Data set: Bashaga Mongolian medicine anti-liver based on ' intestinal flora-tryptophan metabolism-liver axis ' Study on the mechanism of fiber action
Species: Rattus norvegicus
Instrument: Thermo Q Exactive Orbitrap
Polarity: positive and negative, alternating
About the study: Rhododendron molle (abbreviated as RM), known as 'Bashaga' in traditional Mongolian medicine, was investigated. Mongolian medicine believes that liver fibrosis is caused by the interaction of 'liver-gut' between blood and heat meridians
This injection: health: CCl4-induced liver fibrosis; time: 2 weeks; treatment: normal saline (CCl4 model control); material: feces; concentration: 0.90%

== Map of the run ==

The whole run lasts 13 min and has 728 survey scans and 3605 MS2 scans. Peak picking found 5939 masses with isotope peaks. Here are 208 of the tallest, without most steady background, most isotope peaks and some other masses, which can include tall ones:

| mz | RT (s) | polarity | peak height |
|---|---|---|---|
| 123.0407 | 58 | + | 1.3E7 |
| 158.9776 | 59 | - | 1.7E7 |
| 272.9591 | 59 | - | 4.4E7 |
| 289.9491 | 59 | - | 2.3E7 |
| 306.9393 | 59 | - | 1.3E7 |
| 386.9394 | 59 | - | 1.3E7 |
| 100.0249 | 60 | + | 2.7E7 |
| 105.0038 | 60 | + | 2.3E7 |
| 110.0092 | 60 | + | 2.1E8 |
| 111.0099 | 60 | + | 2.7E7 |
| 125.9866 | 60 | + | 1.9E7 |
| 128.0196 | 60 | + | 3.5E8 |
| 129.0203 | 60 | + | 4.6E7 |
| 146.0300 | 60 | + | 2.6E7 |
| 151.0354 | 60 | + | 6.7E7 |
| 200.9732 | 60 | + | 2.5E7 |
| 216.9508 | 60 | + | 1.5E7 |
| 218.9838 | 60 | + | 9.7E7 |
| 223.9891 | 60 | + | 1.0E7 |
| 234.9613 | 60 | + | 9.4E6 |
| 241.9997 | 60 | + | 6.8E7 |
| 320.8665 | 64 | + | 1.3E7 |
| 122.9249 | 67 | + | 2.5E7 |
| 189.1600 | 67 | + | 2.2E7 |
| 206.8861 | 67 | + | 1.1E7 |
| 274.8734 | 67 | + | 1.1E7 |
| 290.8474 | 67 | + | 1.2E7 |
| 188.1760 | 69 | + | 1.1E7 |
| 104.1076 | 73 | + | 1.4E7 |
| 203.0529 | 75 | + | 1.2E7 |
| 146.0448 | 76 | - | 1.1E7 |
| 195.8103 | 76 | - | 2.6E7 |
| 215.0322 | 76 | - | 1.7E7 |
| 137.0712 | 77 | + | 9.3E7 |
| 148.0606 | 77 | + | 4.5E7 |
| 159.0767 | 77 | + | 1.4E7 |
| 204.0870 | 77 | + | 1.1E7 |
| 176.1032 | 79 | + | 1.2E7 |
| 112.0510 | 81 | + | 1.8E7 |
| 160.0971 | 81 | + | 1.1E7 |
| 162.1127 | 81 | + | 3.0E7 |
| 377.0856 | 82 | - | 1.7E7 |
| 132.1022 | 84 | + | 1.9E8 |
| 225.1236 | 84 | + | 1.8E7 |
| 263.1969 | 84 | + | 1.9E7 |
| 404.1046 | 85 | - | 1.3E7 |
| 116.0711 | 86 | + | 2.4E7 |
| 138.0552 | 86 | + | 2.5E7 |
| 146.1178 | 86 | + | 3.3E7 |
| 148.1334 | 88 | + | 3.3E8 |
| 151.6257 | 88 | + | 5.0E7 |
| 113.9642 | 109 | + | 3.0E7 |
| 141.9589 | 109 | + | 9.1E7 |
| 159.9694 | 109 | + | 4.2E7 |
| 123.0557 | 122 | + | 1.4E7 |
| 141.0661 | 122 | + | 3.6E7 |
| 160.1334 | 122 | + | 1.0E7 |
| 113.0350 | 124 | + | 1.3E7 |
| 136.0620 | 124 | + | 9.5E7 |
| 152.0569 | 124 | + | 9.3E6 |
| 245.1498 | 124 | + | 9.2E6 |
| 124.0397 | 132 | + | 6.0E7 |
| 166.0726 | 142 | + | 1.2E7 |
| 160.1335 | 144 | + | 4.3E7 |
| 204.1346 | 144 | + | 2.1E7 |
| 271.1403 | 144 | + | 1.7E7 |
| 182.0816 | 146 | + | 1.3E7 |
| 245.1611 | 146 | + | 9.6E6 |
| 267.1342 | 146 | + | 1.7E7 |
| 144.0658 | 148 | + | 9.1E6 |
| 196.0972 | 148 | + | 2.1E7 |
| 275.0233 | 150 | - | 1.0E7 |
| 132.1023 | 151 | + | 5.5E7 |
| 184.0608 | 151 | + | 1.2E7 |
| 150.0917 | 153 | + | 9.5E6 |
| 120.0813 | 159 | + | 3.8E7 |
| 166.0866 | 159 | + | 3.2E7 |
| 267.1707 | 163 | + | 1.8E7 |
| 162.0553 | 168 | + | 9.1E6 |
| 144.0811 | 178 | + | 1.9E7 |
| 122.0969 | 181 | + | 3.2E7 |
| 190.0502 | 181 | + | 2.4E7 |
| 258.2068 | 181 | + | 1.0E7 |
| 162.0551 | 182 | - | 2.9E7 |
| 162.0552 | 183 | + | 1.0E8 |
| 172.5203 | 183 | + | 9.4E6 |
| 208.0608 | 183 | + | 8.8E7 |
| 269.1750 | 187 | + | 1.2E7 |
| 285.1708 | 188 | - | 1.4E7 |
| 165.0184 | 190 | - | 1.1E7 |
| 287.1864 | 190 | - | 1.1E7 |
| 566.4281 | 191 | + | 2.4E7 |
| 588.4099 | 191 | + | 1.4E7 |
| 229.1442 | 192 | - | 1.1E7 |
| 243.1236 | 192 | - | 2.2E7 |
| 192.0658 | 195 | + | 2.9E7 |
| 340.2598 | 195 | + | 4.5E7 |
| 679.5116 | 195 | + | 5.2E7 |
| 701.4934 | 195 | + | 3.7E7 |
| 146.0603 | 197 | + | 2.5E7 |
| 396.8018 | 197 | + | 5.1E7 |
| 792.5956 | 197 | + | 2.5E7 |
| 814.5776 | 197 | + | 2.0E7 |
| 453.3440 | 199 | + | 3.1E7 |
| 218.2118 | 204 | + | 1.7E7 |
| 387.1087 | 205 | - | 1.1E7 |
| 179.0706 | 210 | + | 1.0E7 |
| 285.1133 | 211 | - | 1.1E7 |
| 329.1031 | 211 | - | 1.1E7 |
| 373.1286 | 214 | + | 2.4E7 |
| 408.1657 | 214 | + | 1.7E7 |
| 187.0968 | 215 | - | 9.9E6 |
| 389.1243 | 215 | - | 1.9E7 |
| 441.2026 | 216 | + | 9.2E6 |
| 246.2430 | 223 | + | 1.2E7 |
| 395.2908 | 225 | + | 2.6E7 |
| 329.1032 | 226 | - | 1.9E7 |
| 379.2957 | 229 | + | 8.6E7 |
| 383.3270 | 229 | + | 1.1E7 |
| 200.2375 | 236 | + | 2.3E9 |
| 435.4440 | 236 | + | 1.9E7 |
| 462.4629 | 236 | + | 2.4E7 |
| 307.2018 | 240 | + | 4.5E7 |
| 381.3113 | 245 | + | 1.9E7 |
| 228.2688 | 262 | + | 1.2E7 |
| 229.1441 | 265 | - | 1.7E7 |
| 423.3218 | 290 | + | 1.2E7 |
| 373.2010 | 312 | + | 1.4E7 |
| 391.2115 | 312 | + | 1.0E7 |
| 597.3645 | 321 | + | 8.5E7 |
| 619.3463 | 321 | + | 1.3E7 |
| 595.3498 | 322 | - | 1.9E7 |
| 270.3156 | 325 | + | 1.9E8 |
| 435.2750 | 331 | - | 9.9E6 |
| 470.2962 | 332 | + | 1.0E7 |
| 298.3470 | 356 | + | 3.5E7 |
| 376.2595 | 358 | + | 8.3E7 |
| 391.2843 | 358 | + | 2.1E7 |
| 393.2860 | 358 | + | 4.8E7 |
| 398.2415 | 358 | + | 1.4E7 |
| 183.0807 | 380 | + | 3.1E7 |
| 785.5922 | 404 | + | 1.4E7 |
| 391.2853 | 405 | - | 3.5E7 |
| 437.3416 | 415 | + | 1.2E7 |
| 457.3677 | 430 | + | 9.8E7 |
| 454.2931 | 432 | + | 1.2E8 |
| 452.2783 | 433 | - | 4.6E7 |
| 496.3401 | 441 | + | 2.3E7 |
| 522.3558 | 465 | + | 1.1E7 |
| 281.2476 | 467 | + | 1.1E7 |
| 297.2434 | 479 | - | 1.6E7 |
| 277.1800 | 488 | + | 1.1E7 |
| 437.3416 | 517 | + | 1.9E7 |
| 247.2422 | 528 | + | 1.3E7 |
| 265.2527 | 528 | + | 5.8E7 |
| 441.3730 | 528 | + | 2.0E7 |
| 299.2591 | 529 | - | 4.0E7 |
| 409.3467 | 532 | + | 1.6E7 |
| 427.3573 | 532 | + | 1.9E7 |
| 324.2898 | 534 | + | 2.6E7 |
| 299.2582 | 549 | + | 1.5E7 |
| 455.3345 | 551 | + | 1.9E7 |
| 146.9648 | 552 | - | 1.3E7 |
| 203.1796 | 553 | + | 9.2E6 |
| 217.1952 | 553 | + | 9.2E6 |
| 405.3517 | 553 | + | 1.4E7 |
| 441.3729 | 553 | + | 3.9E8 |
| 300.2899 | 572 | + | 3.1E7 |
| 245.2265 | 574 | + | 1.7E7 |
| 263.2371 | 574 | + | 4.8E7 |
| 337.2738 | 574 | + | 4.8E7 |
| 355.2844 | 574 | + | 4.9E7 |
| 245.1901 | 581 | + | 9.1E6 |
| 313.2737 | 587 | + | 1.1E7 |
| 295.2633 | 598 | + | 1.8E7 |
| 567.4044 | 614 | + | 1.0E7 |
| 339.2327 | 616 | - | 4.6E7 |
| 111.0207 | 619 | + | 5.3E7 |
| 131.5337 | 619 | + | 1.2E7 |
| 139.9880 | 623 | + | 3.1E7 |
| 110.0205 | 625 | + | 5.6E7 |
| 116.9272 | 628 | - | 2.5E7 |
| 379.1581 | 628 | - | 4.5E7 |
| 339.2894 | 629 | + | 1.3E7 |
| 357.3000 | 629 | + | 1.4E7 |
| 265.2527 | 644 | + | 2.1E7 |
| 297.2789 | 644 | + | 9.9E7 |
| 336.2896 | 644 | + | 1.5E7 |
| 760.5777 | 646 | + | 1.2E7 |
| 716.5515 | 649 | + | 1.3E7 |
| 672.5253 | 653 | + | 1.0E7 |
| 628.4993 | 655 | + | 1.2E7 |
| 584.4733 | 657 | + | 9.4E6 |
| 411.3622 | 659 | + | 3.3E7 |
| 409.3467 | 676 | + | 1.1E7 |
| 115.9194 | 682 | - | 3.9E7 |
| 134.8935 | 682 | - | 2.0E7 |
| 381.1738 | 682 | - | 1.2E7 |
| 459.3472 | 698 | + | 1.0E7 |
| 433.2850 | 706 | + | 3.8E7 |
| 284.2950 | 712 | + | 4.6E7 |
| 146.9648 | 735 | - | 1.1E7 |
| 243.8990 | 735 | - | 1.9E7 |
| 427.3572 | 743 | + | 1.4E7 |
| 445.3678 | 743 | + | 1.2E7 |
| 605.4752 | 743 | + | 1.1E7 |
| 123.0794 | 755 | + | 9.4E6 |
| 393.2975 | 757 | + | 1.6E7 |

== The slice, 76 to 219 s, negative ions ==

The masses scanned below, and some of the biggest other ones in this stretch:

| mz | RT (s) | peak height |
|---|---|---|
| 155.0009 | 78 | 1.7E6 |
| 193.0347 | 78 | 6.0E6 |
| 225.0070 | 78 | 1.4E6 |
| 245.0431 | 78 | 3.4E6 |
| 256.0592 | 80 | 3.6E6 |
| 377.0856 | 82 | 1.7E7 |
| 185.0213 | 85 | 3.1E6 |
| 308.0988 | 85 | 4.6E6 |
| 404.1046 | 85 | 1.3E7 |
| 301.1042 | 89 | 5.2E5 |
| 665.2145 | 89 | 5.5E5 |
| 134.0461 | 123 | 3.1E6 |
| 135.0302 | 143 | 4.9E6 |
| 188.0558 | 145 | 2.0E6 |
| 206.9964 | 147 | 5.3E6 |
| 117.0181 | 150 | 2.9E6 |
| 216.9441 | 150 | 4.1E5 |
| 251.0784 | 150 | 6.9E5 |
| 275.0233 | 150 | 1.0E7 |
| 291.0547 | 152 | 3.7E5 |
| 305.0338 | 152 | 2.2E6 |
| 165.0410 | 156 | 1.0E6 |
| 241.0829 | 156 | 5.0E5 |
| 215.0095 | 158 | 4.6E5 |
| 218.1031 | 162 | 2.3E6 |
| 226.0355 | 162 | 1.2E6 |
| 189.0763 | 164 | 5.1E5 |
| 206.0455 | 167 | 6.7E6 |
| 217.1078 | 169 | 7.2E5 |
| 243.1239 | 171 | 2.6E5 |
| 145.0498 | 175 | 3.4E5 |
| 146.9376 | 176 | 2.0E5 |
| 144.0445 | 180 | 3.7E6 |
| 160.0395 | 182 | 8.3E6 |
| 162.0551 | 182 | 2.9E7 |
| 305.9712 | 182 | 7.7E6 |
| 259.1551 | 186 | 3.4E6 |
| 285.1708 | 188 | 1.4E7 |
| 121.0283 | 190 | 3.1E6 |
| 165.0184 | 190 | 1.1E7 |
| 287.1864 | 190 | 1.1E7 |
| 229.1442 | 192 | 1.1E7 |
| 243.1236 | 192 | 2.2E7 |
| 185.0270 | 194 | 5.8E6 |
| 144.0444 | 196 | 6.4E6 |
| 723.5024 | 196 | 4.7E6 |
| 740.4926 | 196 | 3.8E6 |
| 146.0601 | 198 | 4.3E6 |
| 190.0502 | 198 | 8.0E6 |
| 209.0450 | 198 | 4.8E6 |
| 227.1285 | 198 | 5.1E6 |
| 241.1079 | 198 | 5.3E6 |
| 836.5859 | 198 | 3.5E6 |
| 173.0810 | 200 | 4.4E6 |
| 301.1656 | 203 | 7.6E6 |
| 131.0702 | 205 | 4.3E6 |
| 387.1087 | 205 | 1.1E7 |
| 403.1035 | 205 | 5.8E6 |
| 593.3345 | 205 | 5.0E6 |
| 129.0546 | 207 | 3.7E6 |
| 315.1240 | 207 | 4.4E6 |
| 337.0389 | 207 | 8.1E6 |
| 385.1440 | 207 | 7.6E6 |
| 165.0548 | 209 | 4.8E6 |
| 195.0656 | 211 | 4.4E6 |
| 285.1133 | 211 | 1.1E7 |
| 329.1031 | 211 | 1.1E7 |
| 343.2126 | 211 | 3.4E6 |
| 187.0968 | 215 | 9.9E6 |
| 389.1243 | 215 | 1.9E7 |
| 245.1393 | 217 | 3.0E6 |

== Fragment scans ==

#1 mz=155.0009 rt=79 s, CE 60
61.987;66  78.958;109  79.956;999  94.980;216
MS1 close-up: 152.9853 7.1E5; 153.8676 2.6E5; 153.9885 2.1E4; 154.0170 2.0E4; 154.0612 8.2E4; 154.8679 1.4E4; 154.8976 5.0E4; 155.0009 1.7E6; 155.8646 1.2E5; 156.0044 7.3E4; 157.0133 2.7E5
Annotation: Likely inorganic or metal-containing ion.

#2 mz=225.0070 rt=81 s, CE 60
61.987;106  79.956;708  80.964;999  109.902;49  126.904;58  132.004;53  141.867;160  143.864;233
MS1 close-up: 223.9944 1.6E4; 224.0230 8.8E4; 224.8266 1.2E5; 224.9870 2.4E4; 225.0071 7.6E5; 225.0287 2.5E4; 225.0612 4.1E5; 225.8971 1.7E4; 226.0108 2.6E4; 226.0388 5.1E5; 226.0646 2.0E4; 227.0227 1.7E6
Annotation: Likely inorganic or metal-containing ion.

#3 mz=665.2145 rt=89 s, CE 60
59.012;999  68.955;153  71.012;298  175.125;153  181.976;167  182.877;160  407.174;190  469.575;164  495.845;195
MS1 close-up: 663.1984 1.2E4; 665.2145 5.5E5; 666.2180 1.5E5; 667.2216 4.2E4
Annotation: Ion formula probably C24H41O21-. This scan alone may not settle the call. Much of the strong signal is not assigned to this ion.

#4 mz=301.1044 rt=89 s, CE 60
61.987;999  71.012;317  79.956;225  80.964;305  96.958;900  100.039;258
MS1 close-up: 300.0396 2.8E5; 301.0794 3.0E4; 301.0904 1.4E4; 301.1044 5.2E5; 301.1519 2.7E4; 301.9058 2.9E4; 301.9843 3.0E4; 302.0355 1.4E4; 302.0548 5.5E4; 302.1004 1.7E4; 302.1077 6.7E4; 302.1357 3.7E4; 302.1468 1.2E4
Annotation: Ion formula probably C12H17N2O7-. Much of the strong signal is not assigned to this ion.

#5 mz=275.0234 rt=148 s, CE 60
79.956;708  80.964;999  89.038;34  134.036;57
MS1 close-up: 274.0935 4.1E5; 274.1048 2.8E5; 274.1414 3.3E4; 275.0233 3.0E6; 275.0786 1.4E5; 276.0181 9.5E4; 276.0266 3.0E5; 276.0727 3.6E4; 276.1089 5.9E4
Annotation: Ion formula probably C10H11O7S-.

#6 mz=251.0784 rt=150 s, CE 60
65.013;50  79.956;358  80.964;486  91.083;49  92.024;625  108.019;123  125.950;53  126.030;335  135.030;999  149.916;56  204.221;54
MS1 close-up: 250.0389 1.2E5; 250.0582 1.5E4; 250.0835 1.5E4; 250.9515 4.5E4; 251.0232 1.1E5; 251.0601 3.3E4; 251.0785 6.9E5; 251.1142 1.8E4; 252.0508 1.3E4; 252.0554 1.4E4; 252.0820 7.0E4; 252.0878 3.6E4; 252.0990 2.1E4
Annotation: Ion formula probably C9H15O8-. This scan alone may not settle the call. Much of the strong signal is not assigned to this ion.

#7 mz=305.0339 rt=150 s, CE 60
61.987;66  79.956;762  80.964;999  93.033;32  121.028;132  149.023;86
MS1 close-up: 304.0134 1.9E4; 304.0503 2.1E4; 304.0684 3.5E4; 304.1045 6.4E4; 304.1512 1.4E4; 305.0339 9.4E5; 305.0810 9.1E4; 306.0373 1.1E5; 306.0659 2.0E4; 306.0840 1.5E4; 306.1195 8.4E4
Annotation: Ion formula probably C11H13O8S-.

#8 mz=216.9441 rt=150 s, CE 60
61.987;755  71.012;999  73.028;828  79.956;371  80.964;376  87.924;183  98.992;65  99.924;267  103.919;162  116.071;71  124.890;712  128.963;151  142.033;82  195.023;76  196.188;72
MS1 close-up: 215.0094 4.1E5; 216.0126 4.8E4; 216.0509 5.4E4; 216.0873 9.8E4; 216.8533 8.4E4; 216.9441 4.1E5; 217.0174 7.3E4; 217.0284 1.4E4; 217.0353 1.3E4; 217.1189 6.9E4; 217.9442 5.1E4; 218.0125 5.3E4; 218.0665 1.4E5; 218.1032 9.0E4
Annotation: Likely inorganic or metal-containing ion.

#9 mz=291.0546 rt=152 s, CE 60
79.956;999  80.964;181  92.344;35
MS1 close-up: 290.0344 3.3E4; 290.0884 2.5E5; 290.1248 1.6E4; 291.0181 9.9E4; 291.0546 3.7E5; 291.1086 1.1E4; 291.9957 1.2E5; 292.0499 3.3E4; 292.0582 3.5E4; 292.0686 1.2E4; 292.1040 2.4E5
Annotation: Likely inorganic or metal-containing ion.

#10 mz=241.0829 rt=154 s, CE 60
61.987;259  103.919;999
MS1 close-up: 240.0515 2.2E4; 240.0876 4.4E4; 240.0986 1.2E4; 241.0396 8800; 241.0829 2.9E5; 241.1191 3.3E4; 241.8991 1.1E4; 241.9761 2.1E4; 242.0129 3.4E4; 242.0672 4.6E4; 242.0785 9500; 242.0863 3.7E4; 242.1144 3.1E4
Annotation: Likely inorganic or metal-containing ion.

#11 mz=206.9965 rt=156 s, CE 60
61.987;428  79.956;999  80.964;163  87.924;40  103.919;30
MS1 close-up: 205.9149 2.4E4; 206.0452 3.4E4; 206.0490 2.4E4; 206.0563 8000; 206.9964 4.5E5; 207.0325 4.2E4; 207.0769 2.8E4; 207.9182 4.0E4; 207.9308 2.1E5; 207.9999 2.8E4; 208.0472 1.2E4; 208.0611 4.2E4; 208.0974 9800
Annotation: Ion formula probably C6H7O6S-.

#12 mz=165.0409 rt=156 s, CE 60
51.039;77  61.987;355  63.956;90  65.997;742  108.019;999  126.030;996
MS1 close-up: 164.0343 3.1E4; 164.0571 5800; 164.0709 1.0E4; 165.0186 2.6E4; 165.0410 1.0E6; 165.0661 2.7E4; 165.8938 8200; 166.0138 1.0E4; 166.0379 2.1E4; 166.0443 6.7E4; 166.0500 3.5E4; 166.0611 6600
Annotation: Composition C6H5N4O2-; not identified further.

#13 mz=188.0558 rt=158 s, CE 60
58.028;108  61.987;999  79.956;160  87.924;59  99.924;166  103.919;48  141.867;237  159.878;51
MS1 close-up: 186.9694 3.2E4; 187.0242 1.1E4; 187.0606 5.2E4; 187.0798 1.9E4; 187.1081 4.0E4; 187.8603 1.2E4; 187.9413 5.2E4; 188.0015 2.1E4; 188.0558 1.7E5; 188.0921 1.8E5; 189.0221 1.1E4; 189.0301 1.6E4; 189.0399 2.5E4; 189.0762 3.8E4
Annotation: Ion formula probably C7H10NO5-. This scan alone may not settle the call. The spectrum may be mixed.

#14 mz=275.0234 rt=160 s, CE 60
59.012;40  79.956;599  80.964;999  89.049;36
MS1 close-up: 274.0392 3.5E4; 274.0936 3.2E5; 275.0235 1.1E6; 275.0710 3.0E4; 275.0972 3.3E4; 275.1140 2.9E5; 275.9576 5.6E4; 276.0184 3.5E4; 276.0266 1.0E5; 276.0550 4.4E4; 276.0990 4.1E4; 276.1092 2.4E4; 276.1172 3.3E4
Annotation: Ion formula probably C10H11O7S-. This scan alone may not settle the call. Much of the strong signal is not assigned to this ion.

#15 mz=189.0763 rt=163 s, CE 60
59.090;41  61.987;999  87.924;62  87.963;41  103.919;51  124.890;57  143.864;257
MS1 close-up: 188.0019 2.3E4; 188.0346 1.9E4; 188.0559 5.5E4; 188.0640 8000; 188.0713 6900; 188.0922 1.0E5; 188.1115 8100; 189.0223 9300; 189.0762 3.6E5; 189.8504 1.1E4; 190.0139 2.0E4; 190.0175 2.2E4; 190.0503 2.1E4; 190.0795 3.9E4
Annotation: Likely inorganic or metal-containing ion.

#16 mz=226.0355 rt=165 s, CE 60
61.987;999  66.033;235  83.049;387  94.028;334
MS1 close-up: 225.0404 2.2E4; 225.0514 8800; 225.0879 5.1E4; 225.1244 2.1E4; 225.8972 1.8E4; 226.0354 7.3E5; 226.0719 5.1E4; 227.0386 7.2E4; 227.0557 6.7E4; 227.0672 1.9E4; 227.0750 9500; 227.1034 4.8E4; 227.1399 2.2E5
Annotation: Likely inorganic or metal-containing ion. This scan alone may not settle the call.

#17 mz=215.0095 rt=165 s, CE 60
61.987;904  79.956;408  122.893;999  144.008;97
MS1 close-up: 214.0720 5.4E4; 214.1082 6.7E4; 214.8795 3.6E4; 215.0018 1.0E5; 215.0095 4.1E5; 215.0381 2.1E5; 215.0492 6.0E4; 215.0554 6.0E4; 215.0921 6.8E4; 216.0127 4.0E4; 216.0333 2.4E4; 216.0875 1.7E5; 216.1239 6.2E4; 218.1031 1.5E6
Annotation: Likely inorganic or metal-containing ion. The spectrum may be mixed.

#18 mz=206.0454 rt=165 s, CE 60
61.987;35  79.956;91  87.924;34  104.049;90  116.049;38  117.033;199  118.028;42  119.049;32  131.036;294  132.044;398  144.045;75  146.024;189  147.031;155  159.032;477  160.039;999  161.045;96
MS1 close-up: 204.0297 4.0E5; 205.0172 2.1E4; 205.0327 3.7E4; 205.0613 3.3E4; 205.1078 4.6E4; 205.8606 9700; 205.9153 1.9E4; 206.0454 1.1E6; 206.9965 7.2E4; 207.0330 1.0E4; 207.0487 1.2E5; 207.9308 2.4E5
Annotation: Ion formula probably C10H8NO4-.

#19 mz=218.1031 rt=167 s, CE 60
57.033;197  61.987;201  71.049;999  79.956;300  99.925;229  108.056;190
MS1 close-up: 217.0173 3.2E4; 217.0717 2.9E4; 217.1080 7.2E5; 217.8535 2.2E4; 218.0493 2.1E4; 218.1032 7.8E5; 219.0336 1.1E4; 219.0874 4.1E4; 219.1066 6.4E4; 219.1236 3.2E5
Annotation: Ion formula probably C9H16NO5-. This scan alone may not settle the call.

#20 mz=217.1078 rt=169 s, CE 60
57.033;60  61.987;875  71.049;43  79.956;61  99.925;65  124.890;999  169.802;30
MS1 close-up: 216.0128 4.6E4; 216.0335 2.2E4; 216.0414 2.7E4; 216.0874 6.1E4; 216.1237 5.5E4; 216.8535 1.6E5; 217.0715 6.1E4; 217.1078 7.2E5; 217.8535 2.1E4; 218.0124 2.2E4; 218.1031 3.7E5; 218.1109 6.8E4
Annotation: Likely inorganic or metal-containing ion.

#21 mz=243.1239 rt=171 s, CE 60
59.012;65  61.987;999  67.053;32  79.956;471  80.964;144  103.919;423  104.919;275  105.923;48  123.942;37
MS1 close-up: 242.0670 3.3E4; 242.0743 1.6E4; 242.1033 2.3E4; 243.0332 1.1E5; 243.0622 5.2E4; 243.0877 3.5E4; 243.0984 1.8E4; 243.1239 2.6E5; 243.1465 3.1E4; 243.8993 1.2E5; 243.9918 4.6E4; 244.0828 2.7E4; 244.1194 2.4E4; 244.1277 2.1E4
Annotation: Likely inorganic or metal-containing ion. The spectrum may be mixed.

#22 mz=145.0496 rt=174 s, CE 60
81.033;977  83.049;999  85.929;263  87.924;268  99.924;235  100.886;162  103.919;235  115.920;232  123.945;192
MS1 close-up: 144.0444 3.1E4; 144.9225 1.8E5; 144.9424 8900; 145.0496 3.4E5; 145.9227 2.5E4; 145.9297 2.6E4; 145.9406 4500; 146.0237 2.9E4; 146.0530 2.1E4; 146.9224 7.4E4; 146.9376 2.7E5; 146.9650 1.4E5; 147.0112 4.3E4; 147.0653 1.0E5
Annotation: Ion formula probably C6H9O4-. Much of the strong signal is not assigned to this ion.

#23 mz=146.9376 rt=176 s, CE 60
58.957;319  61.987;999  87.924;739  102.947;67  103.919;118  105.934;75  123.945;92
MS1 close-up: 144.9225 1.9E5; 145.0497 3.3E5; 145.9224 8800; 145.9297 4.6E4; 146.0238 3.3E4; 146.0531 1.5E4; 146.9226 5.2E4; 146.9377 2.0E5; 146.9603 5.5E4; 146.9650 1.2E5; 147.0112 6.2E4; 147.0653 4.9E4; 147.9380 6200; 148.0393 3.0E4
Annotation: Likely inorganic or metal-containing ion. The spectrum may be mixed.

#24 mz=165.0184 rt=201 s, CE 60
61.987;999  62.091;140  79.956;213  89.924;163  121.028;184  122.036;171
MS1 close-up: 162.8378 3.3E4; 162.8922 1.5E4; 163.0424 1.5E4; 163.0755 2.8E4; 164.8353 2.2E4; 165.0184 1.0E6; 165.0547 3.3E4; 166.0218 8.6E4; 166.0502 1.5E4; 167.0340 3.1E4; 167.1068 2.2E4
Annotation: Mass differences fit CO2 to 121.028. No confident formula. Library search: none.

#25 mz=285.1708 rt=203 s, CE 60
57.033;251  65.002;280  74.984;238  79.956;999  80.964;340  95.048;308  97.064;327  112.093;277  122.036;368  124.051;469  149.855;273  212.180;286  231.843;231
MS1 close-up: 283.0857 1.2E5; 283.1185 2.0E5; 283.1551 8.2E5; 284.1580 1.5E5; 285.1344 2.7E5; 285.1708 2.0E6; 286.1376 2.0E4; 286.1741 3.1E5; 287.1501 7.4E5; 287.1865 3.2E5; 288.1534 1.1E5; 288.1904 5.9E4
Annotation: Ion formula probably C15H25O5-. This scan alone may not settle the call. Much of the strong signal is not assigned to this ion.

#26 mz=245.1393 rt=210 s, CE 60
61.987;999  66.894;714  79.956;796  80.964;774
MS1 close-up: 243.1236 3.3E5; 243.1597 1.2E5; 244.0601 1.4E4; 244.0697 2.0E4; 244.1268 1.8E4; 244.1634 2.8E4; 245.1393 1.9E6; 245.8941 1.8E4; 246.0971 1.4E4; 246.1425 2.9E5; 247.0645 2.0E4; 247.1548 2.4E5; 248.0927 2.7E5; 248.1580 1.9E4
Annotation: Ion formula probably C12H21O5-. This scan alone may not settle the call. Much of the strong signal is not assigned to this ion.

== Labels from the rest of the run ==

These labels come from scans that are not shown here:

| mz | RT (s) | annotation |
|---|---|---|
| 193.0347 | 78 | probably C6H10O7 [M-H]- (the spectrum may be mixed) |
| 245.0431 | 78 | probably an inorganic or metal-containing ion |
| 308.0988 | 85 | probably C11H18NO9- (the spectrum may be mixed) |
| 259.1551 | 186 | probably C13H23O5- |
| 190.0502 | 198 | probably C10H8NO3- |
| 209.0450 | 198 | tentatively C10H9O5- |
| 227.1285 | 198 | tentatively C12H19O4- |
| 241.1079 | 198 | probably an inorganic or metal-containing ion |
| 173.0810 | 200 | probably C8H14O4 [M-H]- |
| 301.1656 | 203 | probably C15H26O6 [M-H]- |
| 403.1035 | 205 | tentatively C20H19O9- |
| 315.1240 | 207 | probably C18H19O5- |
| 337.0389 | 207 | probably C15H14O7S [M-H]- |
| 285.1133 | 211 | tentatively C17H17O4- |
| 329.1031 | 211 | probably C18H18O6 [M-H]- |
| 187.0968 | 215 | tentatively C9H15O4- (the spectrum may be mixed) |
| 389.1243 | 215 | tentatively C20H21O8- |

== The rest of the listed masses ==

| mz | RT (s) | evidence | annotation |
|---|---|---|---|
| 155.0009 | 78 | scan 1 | probably an inorganic or metal-containing ion |
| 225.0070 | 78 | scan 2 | probably an inorganic or metal-containing ion |
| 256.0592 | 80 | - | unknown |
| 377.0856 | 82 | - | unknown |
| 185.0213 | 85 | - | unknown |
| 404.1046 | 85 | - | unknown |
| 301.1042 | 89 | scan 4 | tentatively C12H17N2O7- (the spectrum may be mixed) |
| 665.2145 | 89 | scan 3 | tentatively C24H41O21- (the spectrum may be mixed) |
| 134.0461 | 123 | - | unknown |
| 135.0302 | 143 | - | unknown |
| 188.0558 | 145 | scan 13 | tentatively C7H10NO5- (the spectrum may be mixed) |
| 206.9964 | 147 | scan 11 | tentatively C6H7O6S- |
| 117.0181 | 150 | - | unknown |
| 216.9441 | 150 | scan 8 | probably an inorganic or metal-containing ion |
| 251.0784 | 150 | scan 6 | tentatively C9H15O8- (the spectrum may be mixed) |
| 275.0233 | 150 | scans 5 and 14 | tentatively C10H11O7S- |
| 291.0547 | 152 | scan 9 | probably an inorganic or metal-containing ion |
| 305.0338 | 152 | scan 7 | tentatively C11H13O8S- |
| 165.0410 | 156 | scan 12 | probably C6H5N4O2- |
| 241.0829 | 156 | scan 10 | probably an inorganic or metal-containing ion |
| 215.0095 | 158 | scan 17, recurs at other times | probably an inorganic or metal-containing ion (perhaps background, or a peak's tail) |
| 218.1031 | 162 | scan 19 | tentatively C9H16NO5- |
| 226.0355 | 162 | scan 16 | probably an inorganic or metal-containing ion |
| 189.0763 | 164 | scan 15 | probably an inorganic or metal-containing ion |
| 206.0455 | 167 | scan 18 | tentatively C10H8NO4- |
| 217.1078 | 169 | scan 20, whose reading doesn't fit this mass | unknown |
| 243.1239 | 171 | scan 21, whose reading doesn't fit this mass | unknown |
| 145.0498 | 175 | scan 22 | tentatively C6H9O4- (the spectrum may be mixed) |
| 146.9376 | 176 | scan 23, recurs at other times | probably an inorganic or metal-containing ion (perhaps background, or a peak's tail) |
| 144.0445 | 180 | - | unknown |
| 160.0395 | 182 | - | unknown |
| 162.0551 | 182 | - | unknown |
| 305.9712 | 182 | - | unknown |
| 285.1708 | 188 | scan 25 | tentatively C15H25O5- (the spectrum may be mixed) |
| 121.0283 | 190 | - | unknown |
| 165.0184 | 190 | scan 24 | unknown |
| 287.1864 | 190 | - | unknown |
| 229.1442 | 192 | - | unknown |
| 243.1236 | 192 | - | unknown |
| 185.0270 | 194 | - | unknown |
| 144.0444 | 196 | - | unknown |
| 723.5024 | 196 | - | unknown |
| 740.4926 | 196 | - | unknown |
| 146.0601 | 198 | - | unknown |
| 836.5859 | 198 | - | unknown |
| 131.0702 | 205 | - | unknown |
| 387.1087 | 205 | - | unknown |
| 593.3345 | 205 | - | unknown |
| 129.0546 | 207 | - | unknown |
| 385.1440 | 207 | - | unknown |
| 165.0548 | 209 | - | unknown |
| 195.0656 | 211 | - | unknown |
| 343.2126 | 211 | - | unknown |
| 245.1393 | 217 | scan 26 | tentatively C12H21O5- (the spectrum may be mixed) |